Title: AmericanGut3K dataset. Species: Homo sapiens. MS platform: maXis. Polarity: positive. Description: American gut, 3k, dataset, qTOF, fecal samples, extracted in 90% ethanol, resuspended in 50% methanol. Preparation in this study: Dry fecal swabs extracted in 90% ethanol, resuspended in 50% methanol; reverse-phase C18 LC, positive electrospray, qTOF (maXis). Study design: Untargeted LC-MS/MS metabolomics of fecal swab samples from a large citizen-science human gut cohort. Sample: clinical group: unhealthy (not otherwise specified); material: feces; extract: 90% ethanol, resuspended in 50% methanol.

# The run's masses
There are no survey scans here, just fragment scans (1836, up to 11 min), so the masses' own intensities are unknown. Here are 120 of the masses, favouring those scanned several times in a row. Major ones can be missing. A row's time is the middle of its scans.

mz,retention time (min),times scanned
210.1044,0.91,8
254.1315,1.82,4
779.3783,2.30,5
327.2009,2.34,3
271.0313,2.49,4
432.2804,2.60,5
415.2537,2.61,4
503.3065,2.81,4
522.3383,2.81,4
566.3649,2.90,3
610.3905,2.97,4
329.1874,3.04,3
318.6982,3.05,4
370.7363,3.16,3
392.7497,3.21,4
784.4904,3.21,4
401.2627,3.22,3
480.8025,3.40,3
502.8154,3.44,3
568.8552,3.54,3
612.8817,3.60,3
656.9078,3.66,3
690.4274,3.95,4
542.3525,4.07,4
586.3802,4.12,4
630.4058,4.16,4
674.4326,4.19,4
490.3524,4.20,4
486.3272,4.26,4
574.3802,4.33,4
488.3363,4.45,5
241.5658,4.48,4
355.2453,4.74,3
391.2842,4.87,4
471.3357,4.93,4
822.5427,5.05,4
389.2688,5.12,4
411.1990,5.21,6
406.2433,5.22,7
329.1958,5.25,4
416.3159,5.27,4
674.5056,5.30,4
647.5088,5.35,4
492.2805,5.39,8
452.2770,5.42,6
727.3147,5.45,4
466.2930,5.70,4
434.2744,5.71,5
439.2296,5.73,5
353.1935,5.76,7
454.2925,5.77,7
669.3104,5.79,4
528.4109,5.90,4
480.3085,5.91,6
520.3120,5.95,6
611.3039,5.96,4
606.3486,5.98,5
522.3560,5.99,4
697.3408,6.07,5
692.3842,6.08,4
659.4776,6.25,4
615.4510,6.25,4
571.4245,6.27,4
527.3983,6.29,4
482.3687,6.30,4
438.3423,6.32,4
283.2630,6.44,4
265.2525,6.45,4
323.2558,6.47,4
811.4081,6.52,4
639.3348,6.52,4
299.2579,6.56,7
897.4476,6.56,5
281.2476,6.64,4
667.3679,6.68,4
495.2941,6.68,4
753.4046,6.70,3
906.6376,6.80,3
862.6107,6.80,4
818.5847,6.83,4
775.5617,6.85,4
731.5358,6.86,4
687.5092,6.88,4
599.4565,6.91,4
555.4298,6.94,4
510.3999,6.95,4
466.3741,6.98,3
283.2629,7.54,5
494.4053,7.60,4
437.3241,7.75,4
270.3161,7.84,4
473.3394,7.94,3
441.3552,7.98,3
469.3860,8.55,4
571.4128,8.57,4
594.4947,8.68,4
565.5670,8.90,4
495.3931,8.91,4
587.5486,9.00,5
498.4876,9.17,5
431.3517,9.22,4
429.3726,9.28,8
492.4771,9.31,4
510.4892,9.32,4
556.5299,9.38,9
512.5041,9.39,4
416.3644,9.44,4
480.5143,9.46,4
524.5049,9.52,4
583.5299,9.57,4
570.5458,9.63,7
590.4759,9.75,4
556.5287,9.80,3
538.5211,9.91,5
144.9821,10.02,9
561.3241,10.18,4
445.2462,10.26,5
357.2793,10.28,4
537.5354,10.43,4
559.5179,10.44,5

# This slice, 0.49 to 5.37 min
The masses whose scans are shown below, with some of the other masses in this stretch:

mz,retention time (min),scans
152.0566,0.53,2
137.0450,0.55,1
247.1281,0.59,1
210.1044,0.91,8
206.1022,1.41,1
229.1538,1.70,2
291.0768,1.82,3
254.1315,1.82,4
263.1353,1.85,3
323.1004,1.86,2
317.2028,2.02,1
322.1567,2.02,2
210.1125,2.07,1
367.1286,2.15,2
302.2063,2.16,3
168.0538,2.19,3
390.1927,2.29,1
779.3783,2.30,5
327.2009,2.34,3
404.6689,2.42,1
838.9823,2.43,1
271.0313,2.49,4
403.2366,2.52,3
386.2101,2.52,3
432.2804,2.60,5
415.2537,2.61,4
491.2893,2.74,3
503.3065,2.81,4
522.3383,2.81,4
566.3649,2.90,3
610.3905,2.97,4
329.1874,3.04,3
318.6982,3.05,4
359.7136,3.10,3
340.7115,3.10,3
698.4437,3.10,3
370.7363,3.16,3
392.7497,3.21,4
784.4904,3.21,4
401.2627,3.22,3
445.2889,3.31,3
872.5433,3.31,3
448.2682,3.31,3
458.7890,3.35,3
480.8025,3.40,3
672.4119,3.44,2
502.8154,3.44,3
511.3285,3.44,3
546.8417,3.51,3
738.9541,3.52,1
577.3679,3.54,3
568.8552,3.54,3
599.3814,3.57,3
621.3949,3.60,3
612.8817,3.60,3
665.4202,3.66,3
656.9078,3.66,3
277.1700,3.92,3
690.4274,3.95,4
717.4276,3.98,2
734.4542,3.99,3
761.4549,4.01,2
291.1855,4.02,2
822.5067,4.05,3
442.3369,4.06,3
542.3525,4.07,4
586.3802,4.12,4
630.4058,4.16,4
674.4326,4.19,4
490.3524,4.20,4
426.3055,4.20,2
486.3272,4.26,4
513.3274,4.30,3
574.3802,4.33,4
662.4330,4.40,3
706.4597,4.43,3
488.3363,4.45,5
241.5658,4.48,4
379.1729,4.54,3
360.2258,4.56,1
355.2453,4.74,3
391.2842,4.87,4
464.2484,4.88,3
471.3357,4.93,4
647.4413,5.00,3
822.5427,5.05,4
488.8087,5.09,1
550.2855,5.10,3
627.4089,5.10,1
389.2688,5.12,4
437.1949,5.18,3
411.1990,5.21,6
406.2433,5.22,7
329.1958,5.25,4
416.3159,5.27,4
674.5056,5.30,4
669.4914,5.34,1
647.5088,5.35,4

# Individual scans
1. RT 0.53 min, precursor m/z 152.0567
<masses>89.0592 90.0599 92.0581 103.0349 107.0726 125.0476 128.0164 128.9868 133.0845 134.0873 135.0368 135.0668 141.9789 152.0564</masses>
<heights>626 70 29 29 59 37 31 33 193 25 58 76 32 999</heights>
Ion formula C5H6N5O+; adduct and structure open. This scan alone may not settle the call.

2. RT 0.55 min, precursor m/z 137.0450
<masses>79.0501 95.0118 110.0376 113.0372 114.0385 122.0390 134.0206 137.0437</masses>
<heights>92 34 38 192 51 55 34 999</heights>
Tentative composition C4H9O5+. This scan alone may not settle the call.

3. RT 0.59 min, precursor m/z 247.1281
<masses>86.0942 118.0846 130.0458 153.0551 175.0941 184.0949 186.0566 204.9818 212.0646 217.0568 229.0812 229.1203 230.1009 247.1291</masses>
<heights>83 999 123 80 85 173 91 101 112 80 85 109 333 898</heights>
Ion C10H19N2O5+, likely [M+H]+ of C10H18N2O5; structure open.

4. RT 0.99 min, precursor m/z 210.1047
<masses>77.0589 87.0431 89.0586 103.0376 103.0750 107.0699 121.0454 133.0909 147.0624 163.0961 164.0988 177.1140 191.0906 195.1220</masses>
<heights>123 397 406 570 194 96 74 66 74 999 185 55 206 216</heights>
Unassigned.

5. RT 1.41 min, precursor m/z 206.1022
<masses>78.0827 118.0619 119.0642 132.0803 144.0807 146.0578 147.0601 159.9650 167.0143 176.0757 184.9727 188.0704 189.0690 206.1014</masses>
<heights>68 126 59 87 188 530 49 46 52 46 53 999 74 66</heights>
Unassigned.

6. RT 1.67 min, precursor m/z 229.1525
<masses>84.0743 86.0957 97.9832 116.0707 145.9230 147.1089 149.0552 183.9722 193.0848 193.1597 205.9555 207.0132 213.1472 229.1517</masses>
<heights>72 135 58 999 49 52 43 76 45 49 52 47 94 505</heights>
Small ions: 86.0957 C5H12N+.

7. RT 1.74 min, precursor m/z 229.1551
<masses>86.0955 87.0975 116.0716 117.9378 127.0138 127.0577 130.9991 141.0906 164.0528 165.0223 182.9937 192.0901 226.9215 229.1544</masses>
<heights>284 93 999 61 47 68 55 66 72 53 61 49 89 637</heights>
Ion formula C11H21N2O3+; adduct and structure open. This scan alone may not settle the call.

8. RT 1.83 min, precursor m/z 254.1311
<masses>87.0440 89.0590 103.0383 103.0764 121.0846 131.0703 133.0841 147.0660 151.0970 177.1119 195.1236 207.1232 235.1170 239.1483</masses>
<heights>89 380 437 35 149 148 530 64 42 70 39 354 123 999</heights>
Not annotated.

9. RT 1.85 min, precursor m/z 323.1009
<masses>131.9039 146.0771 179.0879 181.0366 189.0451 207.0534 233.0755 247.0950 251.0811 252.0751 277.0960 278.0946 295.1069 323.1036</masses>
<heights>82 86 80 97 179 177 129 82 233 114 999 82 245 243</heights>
Ion C18H15N2O4+, likely [M+H]+ of C18H14N2O4; structure open. This scan alone may not settle the call. Estimated probability 0.76.
Peak formulas, by exact mass: 323.1036 C18H15N2O4+ precursor; 295.1069 C17H15N2O3+ (CO lost); 277.0960 C17H13N2O2+ (CH2O2 lost); 251.0811 C15H11N2O2+ (C3H4O2 lost); 207.0534 C10H9NO4+•

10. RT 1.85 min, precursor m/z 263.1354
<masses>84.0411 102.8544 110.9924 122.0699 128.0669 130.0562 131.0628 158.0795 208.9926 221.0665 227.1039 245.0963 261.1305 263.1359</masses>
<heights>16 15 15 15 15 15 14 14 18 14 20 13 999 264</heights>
Tentative composition C12H20N2NaO3+. This ion alone may not settle the call.

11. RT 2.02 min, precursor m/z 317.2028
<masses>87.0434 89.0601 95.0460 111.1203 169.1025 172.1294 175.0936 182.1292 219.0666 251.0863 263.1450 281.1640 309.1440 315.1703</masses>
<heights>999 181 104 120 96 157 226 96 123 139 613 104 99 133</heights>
Small ions: 89.0601 C4H9O2+, 87.0434 C4H7O2+.

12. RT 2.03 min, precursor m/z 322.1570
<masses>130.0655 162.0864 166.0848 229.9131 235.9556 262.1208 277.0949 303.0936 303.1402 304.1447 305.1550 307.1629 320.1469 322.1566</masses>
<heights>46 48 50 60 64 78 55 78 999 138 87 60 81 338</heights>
Tentative composition C19H20N3O2+. This scan alone may not settle the call.

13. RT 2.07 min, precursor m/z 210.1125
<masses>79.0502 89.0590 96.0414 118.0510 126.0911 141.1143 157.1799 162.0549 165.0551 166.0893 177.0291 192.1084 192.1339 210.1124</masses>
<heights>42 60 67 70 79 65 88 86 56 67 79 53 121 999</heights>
Tentative composition C11H16NO3+.

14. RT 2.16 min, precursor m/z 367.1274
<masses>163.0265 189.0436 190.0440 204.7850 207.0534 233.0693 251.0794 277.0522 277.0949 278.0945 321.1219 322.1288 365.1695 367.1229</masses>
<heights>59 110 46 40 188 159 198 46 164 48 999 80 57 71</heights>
Tentative composition C20H19N2O5+. This scan alone may not settle the call. Estimated probability 0.90.
Peak formulas, by exact mass: 321.1219 C19H17N2O3+ (CH2O2 lost); 277.0949 C17H13N2O2+ (C3H6O3 lost); 251.0794 C15H11N2O2+; 233.0693 C15H9N2O+; 207.0534 C10H9NO4+•

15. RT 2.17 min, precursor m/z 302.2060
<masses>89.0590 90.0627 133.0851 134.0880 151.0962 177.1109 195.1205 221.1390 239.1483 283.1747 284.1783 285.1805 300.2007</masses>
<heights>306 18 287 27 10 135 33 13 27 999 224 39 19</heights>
Likely magnesium adduct ion: MgC16H31O2Na+. Estimated probability 0.53.

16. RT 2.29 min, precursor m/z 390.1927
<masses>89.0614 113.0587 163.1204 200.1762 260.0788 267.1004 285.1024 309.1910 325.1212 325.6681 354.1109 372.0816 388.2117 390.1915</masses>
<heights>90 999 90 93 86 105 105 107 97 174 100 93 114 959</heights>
No annotation.

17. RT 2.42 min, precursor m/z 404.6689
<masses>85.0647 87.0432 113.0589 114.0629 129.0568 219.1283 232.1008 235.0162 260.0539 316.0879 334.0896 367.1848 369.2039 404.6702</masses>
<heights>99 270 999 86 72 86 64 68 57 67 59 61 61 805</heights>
Small ions: 87.0432 C4H7O2+.

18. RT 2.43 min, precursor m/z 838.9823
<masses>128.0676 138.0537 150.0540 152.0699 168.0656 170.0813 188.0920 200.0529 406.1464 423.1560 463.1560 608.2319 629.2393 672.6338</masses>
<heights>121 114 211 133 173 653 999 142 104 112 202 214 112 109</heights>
Small ions: 170.0813 C8H12NO3+, 168.0656 C8H10NO3+.

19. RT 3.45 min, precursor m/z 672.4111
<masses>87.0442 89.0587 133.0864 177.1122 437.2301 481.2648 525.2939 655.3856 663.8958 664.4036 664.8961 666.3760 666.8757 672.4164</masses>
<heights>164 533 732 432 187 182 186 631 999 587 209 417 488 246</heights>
Tentative composition C31H62NO14+. This ion alone may not settle the call.

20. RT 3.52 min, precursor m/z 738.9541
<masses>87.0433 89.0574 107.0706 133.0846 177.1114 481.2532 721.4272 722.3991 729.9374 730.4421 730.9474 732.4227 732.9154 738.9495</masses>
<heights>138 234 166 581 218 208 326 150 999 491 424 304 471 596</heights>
Small ions: 107.0706 C4H11O3+, 87.0433 C4H7O2+.

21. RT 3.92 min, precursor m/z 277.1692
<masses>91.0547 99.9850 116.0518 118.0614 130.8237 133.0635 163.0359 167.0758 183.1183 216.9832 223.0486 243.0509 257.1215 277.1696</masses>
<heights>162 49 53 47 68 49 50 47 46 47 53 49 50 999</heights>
Tentative composition C19H21N2+. This scan alone may not settle the call.

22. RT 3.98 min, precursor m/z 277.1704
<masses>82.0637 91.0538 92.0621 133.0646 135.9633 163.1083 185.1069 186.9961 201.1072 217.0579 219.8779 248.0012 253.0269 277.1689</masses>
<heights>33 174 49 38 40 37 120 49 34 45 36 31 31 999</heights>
Tentative composition C19H21N2+.

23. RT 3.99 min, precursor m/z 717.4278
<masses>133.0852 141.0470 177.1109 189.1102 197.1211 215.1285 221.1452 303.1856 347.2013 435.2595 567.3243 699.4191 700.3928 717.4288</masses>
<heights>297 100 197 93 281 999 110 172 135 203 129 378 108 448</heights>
Ion C33H65O16+, likely [M+H]+ of C33H64O16; structure open. This scan alone may not settle the call. Estimated probability 0.88.
Structure candidates for C33H64O16 [M+H]+, most likely first: O=C(O)CCCCCCCC(=O)OCCOCCOCCOCCOCCOCCOCCOCCOCCOCCOCCOCCO (in silico) (0.07); O=C(CCCCCCCC(=O)OCCOCCOCCOCCOCCOCCO)OCCOCCOCCOCCOCCOCCO (in silico) (0.03); none of these (0.90)
Peak formulas, by exact mass: 717.4288 C33H65O16+ precursor; 699.4191 C33H63O15+ (H2O lost); 435.2595 C21H39O9+; 347.2013 C24H27O2+; 215.1285 C11H19O4+; 133.0852 C6H13O3+

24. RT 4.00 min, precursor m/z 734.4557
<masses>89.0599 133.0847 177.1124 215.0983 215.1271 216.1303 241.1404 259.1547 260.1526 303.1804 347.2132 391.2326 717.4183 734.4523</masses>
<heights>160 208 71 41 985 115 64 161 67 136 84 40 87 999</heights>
Comes out with scan 23, and the two masses fit one molecule, C33H64O16, as [M+H]+ there and [M+NH4]+ here. So this ion is probably C33H68NO16+.
Peak formulas, by exact mass: 734.4523 C33H68NO16+ precursor; 391.2326 C19H35O8+; 303.1804 C15H27O6+; 259.1547 C13H23O5+; 215.1271 C11H19O4+; 133.0847 C6H13O3+; 89.0599 C4H9O2+

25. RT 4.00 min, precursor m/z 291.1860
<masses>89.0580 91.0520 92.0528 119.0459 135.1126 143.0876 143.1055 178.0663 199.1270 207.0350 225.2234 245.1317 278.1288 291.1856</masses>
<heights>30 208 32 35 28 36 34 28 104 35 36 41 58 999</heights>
Tentative composition C20H23N2+. This scan alone may not settle the call.

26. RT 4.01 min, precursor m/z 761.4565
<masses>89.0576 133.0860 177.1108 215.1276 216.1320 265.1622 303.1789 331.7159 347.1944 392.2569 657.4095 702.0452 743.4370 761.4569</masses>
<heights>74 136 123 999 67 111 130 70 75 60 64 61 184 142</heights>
Ion C35H69O17+, likely [M+H]+ of C35H68O17; structure open. This scan alone may not settle the call. Estimated probability 0.82.
Structure candidates for C35H68O17 [M+H]+, most likely first: O=C(O)CCCCCCCC(=O)OCCOCCOCCOCCOCCOCCOCCOCCOCCOCCOCCOCCOCCO (in silico) (0.15); none of these (0.85)
Peak formulas, by exact mass: 761.4569 C35H69O17+ precursor; 743.4370 C35H67O16+ (H2O lost); 303.1789 C15H27O6+; 215.1276 C11H19O4+; 133.0860 C6H13O3+

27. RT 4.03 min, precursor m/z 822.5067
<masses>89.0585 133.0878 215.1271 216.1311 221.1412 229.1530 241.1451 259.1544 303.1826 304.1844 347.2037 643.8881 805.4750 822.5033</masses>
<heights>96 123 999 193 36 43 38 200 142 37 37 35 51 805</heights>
Ion C37H76NO18+, likely [M+NH4]+ of C37H72O18; structure open. Estimated probability 0.87.
Structure candidates for C37H72O18 [M+NH4]+, most likely first: O=C(O)CCCCCCCC(=O)OCCOCCOCCOCCOCCOCCOCCOCCOCCOCCOCCOCCOCCOCCO (in silico) (0.19); none of these (0.81)
Peak formulas, by exact mass: 822.5033 C37H76NO18+ precursor; 805.4750 C37H73O18+ (NH3 lost); 303.1826 C18H25NO3+•; 259.1544 C13H23O5+; 215.1271 C11H19O4+; 89.0585 C4H9O2+

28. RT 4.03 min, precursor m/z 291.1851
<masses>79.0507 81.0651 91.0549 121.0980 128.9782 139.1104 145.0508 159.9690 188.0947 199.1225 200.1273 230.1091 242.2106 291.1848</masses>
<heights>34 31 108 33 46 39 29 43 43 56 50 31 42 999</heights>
Tentative composition C20H23N2+.

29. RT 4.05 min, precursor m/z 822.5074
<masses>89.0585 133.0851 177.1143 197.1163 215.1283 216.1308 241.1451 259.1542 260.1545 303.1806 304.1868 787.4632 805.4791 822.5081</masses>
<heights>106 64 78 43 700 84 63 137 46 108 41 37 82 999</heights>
Ion C37H76NO18+, likely [M+NH4]+ of C37H72O18; structure open. Estimated probability 0.89.
Structure candidates for C37H72O18 [M+NH4]+, most likely first: O=C(O)CCCCCCCC(=O)OCCOCCOCCOCCOCCOCCOCCOCCOCCOCCOCCOCCOCCOCCO (in silico) (0.19); none of these (0.81)
Peak formulas, by exact mass: 822.5081 C37H76NO18+ precursor; 805.4791 C37H73O18+ (NH3 lost); 787.4632 C37H71O17+ (H2O + NH3 lost); 303.1806 C15H27O6+; 259.1542 C13H23O5+; 215.1283 C11H19O4+; 197.1163 C11H17O3+; 133.0851 C6H13O3+; 89.0585 C4H9O2+

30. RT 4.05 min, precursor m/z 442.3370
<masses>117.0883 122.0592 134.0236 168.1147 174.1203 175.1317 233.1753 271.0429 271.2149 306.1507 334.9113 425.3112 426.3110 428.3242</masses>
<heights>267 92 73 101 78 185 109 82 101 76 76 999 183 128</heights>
Tentatively PPG (7), CC(O)COC(C)COC(C)COC(C)COC(C)COC(C)COC(C)CO or a related isomer (C21H44O8, [M+NH4]+). This scan alone may not settle the call. Estimated probability 0.62.
Structure candidates for C21H44O8 [M+NH4]+, most likely first: PPG (7), CC(O)COC(C)COC(C)COC(C)COC(C)COC(C)COC(C)CO (0.37); CC(O)COCC(C)OCC(C)OCC(C)OCC(C)OCC(C)OCC(C)O (0.05); none of these (0.58)
Peak formulas, by exact mass: 425.3112 C21H45O8+ (NH3 lost); 233.1753 C12H25O4+; 175.1317 C9H19O3+

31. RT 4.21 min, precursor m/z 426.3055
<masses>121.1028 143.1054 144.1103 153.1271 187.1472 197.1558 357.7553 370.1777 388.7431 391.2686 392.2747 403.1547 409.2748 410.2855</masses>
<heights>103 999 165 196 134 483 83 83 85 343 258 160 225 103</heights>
Ion C20H44NO8+, likely [M+NH4]+ of C20H40O8; structure open. This scan alone may not settle the call. Estimated probability 0.90.
Structure candidates for C20H40O8 [M+NH4]+, most likely first: CCCCCCCC(=O)OCCOCCOCCOCCOCCOCCO (0.26); CCCCC(CC)C(=O)OCCOCCOCCOCCOCCOCCO (0.21); none of these (0.53)
Peak formulas, by exact mass: 391.2686 C20H39O7+ (H2O + NH3 lost); 187.1472 C14H19+; 153.1271 C10H17O+; 143.1054 C8H15O2+

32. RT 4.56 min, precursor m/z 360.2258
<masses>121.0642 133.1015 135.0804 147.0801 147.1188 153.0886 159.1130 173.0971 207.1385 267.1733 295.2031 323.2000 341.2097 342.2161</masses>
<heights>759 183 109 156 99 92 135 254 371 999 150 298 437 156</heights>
Tentative formulas, best first: C20H30N3O3+ 0.49. Small ions: 133.1015 C10H13+.

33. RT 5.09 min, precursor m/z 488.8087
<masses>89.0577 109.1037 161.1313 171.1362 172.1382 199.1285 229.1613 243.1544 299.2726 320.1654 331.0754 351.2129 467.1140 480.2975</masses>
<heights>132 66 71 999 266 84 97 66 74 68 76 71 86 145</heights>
Small ions: 161.1313 C12H17+.

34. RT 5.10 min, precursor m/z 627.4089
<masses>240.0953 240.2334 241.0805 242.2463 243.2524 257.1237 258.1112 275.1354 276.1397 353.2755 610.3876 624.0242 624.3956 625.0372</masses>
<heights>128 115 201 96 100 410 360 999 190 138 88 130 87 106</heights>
Ion C30H55N6O8+, likely [M+H]+ of C30H54N6O8; structure open. Estimated probability 0.84.
Structure candidates for C30H54N6O8 [M+H]+, most likely first: CCC(C)CCCCCCCCCCC(=O)NC(CCC(N)=O)C(=O)NC(CCC(N)=O)C(=O)NC(CCC(N)=O)C(=O)O (in silico) (0.06); CCCCCCCCCCCCCCC(=O)NC(CCC(N)=O)C(=O)NC(CCC(N)=O)C(=O)NC(CCC(N)=O)C(=O)O (in silico) (0.05); CC(C)CCCCCCCCCCCC(=O)NC(CCC(N)=O)C(=O)NC(CCC(N)=O)C(=O)NC(CCC(N)=O)C(=O)O (in silico) (0.04); none of these (0.85)
Peak formulas, by exact mass: 353.2755 C15H37N4O5+; 275.1354 C10H19N4O5+; 258.1112 C15H16NO3+; 243.2524 C13H31N4+; 242.2463 C15H32NO+; 241.0805 C10H13N2O5+

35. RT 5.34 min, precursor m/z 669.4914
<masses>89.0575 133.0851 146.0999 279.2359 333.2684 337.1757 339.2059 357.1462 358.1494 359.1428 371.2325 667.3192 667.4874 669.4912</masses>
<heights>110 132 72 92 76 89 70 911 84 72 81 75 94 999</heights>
Tentative composition C36H70NaO9+. This ion alone may not settle the call.

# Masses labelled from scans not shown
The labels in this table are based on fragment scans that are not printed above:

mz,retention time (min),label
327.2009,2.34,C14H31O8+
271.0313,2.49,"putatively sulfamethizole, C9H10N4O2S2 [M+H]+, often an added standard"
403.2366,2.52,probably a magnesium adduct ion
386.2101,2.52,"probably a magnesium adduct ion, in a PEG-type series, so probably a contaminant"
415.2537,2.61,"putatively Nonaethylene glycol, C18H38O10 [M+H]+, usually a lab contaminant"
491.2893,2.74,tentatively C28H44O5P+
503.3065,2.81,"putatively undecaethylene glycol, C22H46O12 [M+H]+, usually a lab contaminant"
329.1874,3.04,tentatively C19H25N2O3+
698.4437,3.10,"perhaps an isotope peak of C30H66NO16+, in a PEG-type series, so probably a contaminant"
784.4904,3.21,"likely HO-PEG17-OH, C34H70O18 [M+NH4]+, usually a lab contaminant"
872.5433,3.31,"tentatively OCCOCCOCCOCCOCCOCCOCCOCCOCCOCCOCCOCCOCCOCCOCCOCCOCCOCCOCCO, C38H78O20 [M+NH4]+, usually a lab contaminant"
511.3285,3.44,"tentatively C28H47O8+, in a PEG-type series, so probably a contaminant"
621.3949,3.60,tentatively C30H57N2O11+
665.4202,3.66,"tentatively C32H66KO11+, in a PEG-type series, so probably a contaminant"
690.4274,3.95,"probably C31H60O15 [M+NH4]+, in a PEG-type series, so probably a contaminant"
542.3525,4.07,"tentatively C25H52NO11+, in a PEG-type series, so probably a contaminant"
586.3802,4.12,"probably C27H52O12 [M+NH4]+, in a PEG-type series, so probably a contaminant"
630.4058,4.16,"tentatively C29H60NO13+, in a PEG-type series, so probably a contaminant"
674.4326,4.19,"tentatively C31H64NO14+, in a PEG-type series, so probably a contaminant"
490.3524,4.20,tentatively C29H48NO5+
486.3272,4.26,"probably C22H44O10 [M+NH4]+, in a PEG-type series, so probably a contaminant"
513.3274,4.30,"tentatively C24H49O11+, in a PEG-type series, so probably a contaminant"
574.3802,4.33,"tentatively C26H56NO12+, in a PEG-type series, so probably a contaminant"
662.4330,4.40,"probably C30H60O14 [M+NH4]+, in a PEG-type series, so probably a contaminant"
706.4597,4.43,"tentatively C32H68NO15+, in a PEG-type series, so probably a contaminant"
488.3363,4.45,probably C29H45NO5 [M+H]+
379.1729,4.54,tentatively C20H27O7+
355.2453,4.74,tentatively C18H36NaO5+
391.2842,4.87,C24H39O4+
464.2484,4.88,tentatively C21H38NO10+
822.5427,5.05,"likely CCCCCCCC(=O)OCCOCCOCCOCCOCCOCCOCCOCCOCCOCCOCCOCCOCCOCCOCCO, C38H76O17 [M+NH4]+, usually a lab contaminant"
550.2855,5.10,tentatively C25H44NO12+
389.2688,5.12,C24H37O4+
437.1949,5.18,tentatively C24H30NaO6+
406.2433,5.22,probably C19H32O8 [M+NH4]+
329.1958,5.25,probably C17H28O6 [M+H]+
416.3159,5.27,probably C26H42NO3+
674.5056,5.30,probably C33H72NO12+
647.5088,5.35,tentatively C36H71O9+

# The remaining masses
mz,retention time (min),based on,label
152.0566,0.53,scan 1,probably C5H6N5O+
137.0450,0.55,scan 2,tentatively C4H9O5+
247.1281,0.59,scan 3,probably C10H18N2O5 [M+H]+
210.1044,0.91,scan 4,unassigned
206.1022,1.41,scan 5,unassigned
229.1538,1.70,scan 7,probably C11H21N2O3+
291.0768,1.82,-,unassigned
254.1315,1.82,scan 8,unassigned
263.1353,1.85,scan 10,tentatively C12H20N2NaO3+
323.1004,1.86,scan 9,probably C18H14N2O4 [M+H]+
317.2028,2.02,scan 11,unassigned
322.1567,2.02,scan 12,tentatively C19H20N3O2+
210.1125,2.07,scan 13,tentatively C11H16NO3+
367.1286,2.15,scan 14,tentatively C20H19N2O5+
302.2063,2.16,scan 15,probably a magnesium adduct ion
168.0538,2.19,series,"probably a PEG-type polymer or detergent, one of a series with steps of C2H4O"
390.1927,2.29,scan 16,unassigned
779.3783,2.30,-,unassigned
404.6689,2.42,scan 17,unassigned
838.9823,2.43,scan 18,unassigned
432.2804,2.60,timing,"probably [M+NH4]+ of the molecule that gives 415.2537 (putatively Nonaethylene glycol), usually a lab contaminant"
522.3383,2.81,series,"probably a PEG-type polymer or detergent, one of a series with steps of C2H4O"
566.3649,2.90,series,"probably a PEG-type polymer or detergent, one of a series with steps of C2H4O"
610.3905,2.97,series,"probably a PEG-type polymer or detergent, one of a series with steps of C2H4O"
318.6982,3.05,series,"probably a PEG-type polymer or detergent, one of a series with steps of C2H4O"
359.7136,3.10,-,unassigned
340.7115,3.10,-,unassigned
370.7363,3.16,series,"probably a PEG-type polymer or detergent, one of a series with steps of C2H4O"
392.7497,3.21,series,"probably a PEG-type polymer or detergent, one of a series with steps of C2H4O"
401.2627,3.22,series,"probably a PEG-type polymer or detergent, one of a series with steps of C2H4O"
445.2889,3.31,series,"probably a PEG-type polymer or detergent, one of a series with steps of C2H4O"
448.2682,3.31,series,"probably a PEG-type polymer or detergent, one of a series with steps of C2H4O"
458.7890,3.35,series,"probably a PEG-type polymer or detergent, one of a series with steps of C2H4O"
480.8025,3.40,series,"probably a PEG-type polymer or detergent, one of a series with steps of C2H4O"
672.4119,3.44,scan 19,tentatively C31H62NO14+
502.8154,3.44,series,"probably a PEG-type polymer or detergent, one of a series with steps of C2H4O"
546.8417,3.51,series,"probably a PEG-type polymer or detergent, one of a series with steps of C2H4O"
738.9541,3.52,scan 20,unassigned
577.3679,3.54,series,"probably a PEG-type polymer or detergent, one of a series with steps of C2H4O"
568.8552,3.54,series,"probably a PEG-type polymer or detergent, one of a series with steps of C2H4O"
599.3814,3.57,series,"probably a PEG-type polymer or detergent, one of a series with steps of C2H4O"
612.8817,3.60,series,"probably a PEG-type polymer or detergent, one of a series with steps of C2H4O"
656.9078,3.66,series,"probably a PEG-type polymer or detergent, one of a series with steps of C2H4O"
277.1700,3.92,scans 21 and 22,tentatively C19H21N2+
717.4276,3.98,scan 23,"probably C33H64O16 [M+H]+, in a PEG-type series, so probably a contaminant"
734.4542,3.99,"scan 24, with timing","probably [M+NH4]+ of the molecule that gives 717.4276 (C33H64O16), in a PEG-type series, so probably a contaminant"
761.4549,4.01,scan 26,"probably C35H68O17 [M+H]+, in a PEG-type series, so probably a contaminant"
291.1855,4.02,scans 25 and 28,tentatively C20H23N2+
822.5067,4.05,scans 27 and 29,"probably C37H72O18 [M+NH4]+, in a PEG-type series, so probably a contaminant"
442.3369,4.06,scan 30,"tentatively PPG (7) or an isomer, C21H44O8 [M+NH4]+, usually a lab contaminant"
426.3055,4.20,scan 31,probably C20H40O8 [M+NH4]+
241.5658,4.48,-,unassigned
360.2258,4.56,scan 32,unassigned
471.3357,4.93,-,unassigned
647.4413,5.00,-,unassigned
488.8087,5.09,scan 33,unassigned
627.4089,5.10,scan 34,probably C30H54N6O8 [M+H]+
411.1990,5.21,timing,probably [M+Na]+ of the molecule that gives 406.2433 (C19H32O8)
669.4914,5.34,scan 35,tentatively C36H70NaO9+

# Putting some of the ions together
- At 2.61 min, 2 masses probably come from one molecule, putatively Nonaethylene glycol (C18H38O10), usually a lab contaminant: 415.2537 [M+H]+ and 432.2804 [M+NH4]+.
- At 3.98 min, 2 masses probably come from one molecule, C33H64O16, in a PEG-type series, so probably a contaminant: 717.4276 [M+H]+ and 734.4542 [M+NH4]+.
- At 5.22 min, 2 masses probably come from one molecule, C19H32O8: 406.2433 [M+NH4]+ and 411.1990 [M+Na]+.